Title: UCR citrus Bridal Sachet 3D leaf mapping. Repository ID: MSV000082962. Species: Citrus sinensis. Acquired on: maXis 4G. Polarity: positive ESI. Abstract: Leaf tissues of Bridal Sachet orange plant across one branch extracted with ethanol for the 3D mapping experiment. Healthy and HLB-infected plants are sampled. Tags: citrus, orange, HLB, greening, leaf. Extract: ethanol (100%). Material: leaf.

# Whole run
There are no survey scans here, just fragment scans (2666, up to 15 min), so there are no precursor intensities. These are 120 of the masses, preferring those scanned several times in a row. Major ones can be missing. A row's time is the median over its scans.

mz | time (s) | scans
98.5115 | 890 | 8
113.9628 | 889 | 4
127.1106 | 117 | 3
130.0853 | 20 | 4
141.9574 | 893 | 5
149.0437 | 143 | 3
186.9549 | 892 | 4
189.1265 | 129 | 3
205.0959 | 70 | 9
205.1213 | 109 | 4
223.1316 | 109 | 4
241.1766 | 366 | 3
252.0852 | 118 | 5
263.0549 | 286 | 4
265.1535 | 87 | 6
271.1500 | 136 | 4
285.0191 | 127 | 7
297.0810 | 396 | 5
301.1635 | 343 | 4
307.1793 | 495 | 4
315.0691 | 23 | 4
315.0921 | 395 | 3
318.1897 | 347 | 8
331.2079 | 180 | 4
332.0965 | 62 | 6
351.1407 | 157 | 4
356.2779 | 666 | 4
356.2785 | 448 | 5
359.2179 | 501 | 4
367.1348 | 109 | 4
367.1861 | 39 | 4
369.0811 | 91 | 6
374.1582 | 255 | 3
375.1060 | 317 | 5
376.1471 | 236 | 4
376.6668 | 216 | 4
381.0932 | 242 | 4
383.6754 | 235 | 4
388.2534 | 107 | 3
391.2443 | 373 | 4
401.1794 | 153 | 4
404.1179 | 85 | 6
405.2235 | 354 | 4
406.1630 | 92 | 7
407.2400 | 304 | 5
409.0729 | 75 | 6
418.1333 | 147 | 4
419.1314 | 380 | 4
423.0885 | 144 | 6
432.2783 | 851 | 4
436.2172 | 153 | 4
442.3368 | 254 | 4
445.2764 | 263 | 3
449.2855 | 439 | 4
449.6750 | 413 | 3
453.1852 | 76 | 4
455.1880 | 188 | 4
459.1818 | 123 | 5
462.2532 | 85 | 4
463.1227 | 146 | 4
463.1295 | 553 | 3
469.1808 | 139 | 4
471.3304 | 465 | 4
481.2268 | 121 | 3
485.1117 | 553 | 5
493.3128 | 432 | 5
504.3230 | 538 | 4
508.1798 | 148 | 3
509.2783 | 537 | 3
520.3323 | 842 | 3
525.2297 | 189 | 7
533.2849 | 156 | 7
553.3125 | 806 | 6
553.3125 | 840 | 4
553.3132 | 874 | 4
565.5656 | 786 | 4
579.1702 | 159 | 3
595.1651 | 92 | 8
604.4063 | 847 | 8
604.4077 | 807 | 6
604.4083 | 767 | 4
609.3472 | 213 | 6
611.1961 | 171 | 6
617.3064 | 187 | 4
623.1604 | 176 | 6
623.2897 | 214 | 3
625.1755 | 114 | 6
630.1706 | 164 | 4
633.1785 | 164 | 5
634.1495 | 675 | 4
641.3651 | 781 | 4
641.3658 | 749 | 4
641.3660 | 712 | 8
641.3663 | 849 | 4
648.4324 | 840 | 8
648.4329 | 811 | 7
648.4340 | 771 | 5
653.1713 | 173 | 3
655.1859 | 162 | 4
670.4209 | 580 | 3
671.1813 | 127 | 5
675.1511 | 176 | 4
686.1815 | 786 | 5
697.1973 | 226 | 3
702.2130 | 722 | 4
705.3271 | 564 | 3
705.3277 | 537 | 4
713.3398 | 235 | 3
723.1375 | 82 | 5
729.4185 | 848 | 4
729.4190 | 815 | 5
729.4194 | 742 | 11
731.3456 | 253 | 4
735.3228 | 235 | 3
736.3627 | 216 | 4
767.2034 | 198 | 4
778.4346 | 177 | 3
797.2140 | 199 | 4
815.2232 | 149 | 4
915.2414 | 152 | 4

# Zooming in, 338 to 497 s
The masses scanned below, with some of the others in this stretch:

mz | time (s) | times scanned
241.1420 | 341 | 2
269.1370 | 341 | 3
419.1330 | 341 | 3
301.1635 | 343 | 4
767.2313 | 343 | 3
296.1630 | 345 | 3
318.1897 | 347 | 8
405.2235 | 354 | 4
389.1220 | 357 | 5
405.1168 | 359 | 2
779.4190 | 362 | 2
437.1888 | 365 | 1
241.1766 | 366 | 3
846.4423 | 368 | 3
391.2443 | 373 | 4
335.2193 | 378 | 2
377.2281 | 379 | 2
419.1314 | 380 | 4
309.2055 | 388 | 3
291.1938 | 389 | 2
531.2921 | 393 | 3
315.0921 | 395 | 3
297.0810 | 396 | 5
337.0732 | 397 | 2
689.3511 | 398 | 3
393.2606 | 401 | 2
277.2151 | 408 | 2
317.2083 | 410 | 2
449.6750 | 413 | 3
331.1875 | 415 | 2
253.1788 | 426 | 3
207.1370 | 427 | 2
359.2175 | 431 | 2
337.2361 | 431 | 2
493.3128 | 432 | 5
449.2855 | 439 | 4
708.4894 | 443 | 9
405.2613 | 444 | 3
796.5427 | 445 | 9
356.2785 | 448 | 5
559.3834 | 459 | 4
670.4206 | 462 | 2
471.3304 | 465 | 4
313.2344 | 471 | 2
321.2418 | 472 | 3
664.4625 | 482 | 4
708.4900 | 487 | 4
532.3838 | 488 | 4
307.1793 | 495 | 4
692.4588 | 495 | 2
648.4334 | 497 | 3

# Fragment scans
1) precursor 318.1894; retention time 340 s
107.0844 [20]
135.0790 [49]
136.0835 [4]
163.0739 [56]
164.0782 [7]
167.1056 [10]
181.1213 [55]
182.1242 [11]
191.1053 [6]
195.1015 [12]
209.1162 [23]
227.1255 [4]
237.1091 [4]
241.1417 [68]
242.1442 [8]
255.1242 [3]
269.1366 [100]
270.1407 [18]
Ion C15H28NO6+, likely [M+NH4]+ of C15H24O6; structure open.

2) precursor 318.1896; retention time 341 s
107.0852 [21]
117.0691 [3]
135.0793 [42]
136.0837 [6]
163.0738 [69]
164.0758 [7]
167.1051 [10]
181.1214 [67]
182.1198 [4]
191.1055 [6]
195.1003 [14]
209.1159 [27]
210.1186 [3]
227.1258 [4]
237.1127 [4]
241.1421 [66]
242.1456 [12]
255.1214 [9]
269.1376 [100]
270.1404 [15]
Ion C15H28NO6+, likely [M+NH4]+ of C15H24O6; structure open.

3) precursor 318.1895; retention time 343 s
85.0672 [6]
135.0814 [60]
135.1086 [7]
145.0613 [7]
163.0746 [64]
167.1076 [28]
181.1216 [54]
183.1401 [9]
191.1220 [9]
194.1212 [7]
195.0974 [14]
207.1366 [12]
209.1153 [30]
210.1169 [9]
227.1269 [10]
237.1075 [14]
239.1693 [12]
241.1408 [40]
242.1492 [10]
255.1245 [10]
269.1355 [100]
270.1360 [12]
Ion C15H28NO6+, likely [M+NH4]+ of C15H24O6; structure open.

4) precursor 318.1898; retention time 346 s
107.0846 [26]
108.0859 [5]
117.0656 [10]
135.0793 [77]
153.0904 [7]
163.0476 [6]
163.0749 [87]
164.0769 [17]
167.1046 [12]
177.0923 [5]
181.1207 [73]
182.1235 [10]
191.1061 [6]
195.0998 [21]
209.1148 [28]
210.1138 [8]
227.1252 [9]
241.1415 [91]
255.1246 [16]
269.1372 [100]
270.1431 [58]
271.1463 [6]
Ion C15H28NO6+, likely [M+NH4]+ of C15H24O6; structure open.

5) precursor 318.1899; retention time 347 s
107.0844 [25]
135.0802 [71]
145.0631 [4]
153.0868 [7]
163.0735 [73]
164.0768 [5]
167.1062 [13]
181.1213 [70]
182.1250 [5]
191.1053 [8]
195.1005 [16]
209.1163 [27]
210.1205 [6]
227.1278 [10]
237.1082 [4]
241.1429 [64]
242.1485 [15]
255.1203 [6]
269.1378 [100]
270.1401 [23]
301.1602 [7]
Ion C15H28NO6+, likely [M+NH4]+ of C15H24O6; structure open.

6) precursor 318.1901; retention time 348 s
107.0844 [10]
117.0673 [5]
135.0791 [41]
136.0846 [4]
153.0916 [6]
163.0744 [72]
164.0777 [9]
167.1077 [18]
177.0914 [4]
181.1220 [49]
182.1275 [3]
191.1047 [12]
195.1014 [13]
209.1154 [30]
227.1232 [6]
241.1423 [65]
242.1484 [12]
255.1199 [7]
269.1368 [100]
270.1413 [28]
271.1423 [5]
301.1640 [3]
Ion C15H28NO6+, likely [M+NH4]+ of C15H24O6; structure open.

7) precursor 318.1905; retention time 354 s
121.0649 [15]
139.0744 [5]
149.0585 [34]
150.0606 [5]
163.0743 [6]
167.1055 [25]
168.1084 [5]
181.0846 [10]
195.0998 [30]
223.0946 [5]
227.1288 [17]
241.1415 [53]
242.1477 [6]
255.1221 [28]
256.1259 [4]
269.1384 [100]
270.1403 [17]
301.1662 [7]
Ion C15H28NO6+, likely [M+NH4]+ of C15H24O6; structure open. Likely class: Carboxylic acids and derivatives.

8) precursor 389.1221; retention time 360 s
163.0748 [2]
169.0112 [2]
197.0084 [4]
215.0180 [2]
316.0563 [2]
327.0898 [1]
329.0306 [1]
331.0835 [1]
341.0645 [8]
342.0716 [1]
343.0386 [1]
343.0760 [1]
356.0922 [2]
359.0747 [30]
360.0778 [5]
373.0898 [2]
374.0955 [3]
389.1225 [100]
Putatively 5-Demethylnobiletin (C20H20O8, [M+H]+): COc1ccc(-c2cc(=O)c3c(O)c(OC)c(OC)c(OC)c3o2)cc1OC. Class: Phenylpropanoids and polyketides > Flavonoids.

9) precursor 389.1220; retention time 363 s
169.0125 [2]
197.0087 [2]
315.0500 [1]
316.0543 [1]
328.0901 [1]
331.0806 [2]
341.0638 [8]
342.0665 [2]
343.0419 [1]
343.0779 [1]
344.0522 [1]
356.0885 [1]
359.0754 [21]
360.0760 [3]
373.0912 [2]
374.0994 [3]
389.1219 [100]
C20H20O8, seen as [M+H]+. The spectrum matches 5-Demethylnobiletin, COc1ccc(-c2cc(=O)c3c(O)c(OC)c(OC)c(OC)c3o2)cc1OC (MSI level 2). Compound class: Phenylpropanoids and polyketides / Flavonoids.

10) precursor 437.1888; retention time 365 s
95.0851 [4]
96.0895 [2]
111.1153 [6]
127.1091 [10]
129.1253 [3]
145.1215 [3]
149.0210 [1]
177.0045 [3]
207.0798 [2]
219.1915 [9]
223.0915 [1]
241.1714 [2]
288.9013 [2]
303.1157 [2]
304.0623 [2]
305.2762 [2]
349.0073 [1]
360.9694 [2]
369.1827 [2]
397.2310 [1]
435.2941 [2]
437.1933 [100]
Tentative composition C24H30NaO6+. This scan alone may not settle the call.

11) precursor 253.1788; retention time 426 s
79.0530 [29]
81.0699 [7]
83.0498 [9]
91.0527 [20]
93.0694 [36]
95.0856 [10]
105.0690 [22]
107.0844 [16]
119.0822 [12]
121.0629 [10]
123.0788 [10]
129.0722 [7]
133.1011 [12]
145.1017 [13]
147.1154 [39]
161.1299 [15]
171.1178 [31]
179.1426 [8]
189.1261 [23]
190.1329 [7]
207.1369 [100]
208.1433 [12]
Composition C15H25O3+; not identified further.

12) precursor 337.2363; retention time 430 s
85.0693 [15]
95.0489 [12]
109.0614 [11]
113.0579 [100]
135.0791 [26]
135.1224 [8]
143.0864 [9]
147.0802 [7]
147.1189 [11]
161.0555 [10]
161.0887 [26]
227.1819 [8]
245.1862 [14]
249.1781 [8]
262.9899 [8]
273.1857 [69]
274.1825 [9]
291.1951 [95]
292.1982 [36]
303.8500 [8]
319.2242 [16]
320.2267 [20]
Composition C20H33O4+; not identified further.

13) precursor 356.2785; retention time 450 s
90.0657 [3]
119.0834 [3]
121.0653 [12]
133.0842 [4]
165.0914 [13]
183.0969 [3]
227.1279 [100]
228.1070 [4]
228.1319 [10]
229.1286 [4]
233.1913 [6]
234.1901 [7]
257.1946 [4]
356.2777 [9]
Ion C20H38NO4+, likely [M+NH4]+ of C20H34O4; structure open. Likely class: Benzene and substituted derivatives.
Structure candidates for C20H34O4 [M+NH4]+, most likely first:
  CC(C)(C)CC(C)(C)c1ccc(OCCOCCOCCO)cc1, p=0.54
  none of these, p=0.46

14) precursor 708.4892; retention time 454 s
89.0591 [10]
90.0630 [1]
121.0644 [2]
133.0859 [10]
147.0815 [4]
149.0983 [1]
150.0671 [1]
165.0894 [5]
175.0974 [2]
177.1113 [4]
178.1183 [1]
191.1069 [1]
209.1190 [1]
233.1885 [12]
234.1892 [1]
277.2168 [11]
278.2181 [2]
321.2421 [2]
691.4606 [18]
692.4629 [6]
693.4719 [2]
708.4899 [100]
Composition C36H70NO12+; not identified further.

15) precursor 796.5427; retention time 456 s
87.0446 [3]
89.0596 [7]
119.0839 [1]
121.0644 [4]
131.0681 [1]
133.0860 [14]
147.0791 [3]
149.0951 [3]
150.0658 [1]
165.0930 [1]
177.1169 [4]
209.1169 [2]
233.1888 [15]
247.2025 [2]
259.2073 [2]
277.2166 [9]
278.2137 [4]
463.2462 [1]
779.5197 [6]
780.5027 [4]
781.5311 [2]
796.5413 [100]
Composition C40H78NO14+; not identified further.

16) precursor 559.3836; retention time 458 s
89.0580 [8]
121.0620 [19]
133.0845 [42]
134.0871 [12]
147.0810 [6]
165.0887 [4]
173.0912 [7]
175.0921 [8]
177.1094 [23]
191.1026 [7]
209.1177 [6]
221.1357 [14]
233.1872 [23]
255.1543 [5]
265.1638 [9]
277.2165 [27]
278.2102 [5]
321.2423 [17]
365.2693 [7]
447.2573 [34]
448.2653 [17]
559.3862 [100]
Ion C30H55O9+, likely [M+H]+ of C30H54O9; structure open.
Structure candidates for C30H54O9 [M+H]+, most likely first:
  Anapoe-X-114, CC(C)(C)CC(C)(C)c1ccc(OCCOCCOCCOCCOCCOCCOCCOCCO)cc1, p=0.46
  none of these, p=0.54

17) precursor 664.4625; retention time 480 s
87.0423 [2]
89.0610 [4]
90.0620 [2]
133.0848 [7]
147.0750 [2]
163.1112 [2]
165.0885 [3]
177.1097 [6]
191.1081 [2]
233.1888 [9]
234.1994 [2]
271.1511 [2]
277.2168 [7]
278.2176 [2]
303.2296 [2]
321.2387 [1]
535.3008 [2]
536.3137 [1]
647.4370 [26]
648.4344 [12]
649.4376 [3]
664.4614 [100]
Composition C34H66NO11+; not identified further. Likely class: Benzene and substituted derivatives.

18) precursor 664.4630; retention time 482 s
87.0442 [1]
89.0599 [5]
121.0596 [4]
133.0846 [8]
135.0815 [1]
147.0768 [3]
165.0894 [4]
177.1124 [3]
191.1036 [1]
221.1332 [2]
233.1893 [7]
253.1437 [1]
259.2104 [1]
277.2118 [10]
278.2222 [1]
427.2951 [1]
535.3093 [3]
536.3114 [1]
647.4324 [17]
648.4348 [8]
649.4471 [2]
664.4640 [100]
Composition C34H66NO11+; not identified further. Likely class: Benzene and substituted derivatives.

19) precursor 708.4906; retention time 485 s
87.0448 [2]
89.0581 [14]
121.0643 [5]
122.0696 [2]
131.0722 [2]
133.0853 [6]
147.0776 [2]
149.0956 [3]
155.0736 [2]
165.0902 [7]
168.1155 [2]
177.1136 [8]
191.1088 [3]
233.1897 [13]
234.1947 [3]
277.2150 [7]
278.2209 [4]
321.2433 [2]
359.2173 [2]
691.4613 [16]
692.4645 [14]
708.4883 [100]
Composition C36H70NO12+; not identified further.

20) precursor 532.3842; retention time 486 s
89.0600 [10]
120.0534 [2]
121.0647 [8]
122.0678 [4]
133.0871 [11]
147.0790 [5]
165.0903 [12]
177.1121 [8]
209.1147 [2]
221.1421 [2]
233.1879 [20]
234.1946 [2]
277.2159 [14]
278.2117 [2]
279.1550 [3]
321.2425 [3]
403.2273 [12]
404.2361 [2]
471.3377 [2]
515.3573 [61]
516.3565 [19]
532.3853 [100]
Composition C28H54NO8+; not identified further. Likely class: Benzene and substituted derivatives.

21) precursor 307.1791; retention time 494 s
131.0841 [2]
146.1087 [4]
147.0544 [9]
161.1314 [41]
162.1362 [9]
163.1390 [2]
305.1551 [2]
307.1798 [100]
[M+H]+, C20H22N2O, CC(C)(C)c1ccc(CCOc2ncnc3ccccc23)cc1, Fenazaquin [level 2]. Belongs to Diazanaphthalenes.

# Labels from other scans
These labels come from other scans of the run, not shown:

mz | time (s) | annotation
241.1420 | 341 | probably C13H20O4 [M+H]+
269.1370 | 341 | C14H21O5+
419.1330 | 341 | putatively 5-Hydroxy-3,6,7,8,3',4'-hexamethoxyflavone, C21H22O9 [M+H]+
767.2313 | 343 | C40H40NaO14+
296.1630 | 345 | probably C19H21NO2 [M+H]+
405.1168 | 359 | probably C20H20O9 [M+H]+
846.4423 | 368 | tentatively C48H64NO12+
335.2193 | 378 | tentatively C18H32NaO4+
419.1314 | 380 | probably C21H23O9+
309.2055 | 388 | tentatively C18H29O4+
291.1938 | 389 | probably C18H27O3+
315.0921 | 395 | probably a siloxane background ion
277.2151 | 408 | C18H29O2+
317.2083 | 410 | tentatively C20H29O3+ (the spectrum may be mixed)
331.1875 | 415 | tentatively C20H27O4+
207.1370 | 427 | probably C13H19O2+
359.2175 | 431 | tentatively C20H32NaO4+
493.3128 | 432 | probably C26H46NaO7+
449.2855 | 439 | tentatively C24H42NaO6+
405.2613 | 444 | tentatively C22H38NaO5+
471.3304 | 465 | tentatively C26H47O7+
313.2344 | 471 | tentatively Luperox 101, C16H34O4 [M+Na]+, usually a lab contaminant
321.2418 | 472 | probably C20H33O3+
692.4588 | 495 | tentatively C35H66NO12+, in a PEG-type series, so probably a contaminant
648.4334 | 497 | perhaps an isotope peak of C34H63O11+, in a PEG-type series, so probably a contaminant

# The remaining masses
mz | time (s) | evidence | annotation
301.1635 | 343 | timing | probably [M+H]+ of the molecule that gives 318.1897 (C15H24O6)
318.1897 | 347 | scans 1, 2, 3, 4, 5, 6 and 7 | probably C15H24O6 [M+NH4]+
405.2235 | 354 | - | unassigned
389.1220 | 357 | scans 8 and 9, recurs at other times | putatively 5-Demethylnobiletin, C20H20O8 [M+H]+ (perhaps background, or a peak's tail)
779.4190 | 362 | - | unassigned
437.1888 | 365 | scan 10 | tentatively C24H30NaO6+
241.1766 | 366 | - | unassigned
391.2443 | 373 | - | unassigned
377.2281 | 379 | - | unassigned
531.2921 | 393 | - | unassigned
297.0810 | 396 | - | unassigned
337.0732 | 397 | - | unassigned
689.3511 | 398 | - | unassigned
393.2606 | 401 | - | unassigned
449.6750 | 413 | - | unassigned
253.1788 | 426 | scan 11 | C15H25O3+
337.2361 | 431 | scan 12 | C20H33O4+
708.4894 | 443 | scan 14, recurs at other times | C36H70NO12+ (perhaps background, or a peak's tail)
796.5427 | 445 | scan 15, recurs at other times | C40H78NO14+ (perhaps background, or a peak's tail)
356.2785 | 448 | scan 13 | probably C20H34O4 [M+NH4]+
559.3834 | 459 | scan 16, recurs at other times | probably C30H54O9 [M+H]+ (perhaps background, or a peak's tail)
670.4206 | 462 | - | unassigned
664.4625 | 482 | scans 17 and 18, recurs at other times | C34H66NO11+ (perhaps background, or a peak's tail)
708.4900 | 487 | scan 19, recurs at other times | C36H70NO12+ (perhaps background, or a peak's tail)
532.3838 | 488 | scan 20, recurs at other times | C28H54NO8+ (perhaps background, or a peak's tail)
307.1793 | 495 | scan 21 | putatively Fenazaquin, C20H22N2O [M+H]+

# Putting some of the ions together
- At 347 s, 2 masses probably come from one molecule, C15H24O6: 318.1897 [M+NH4]+ and 301.1635 [M+H]+.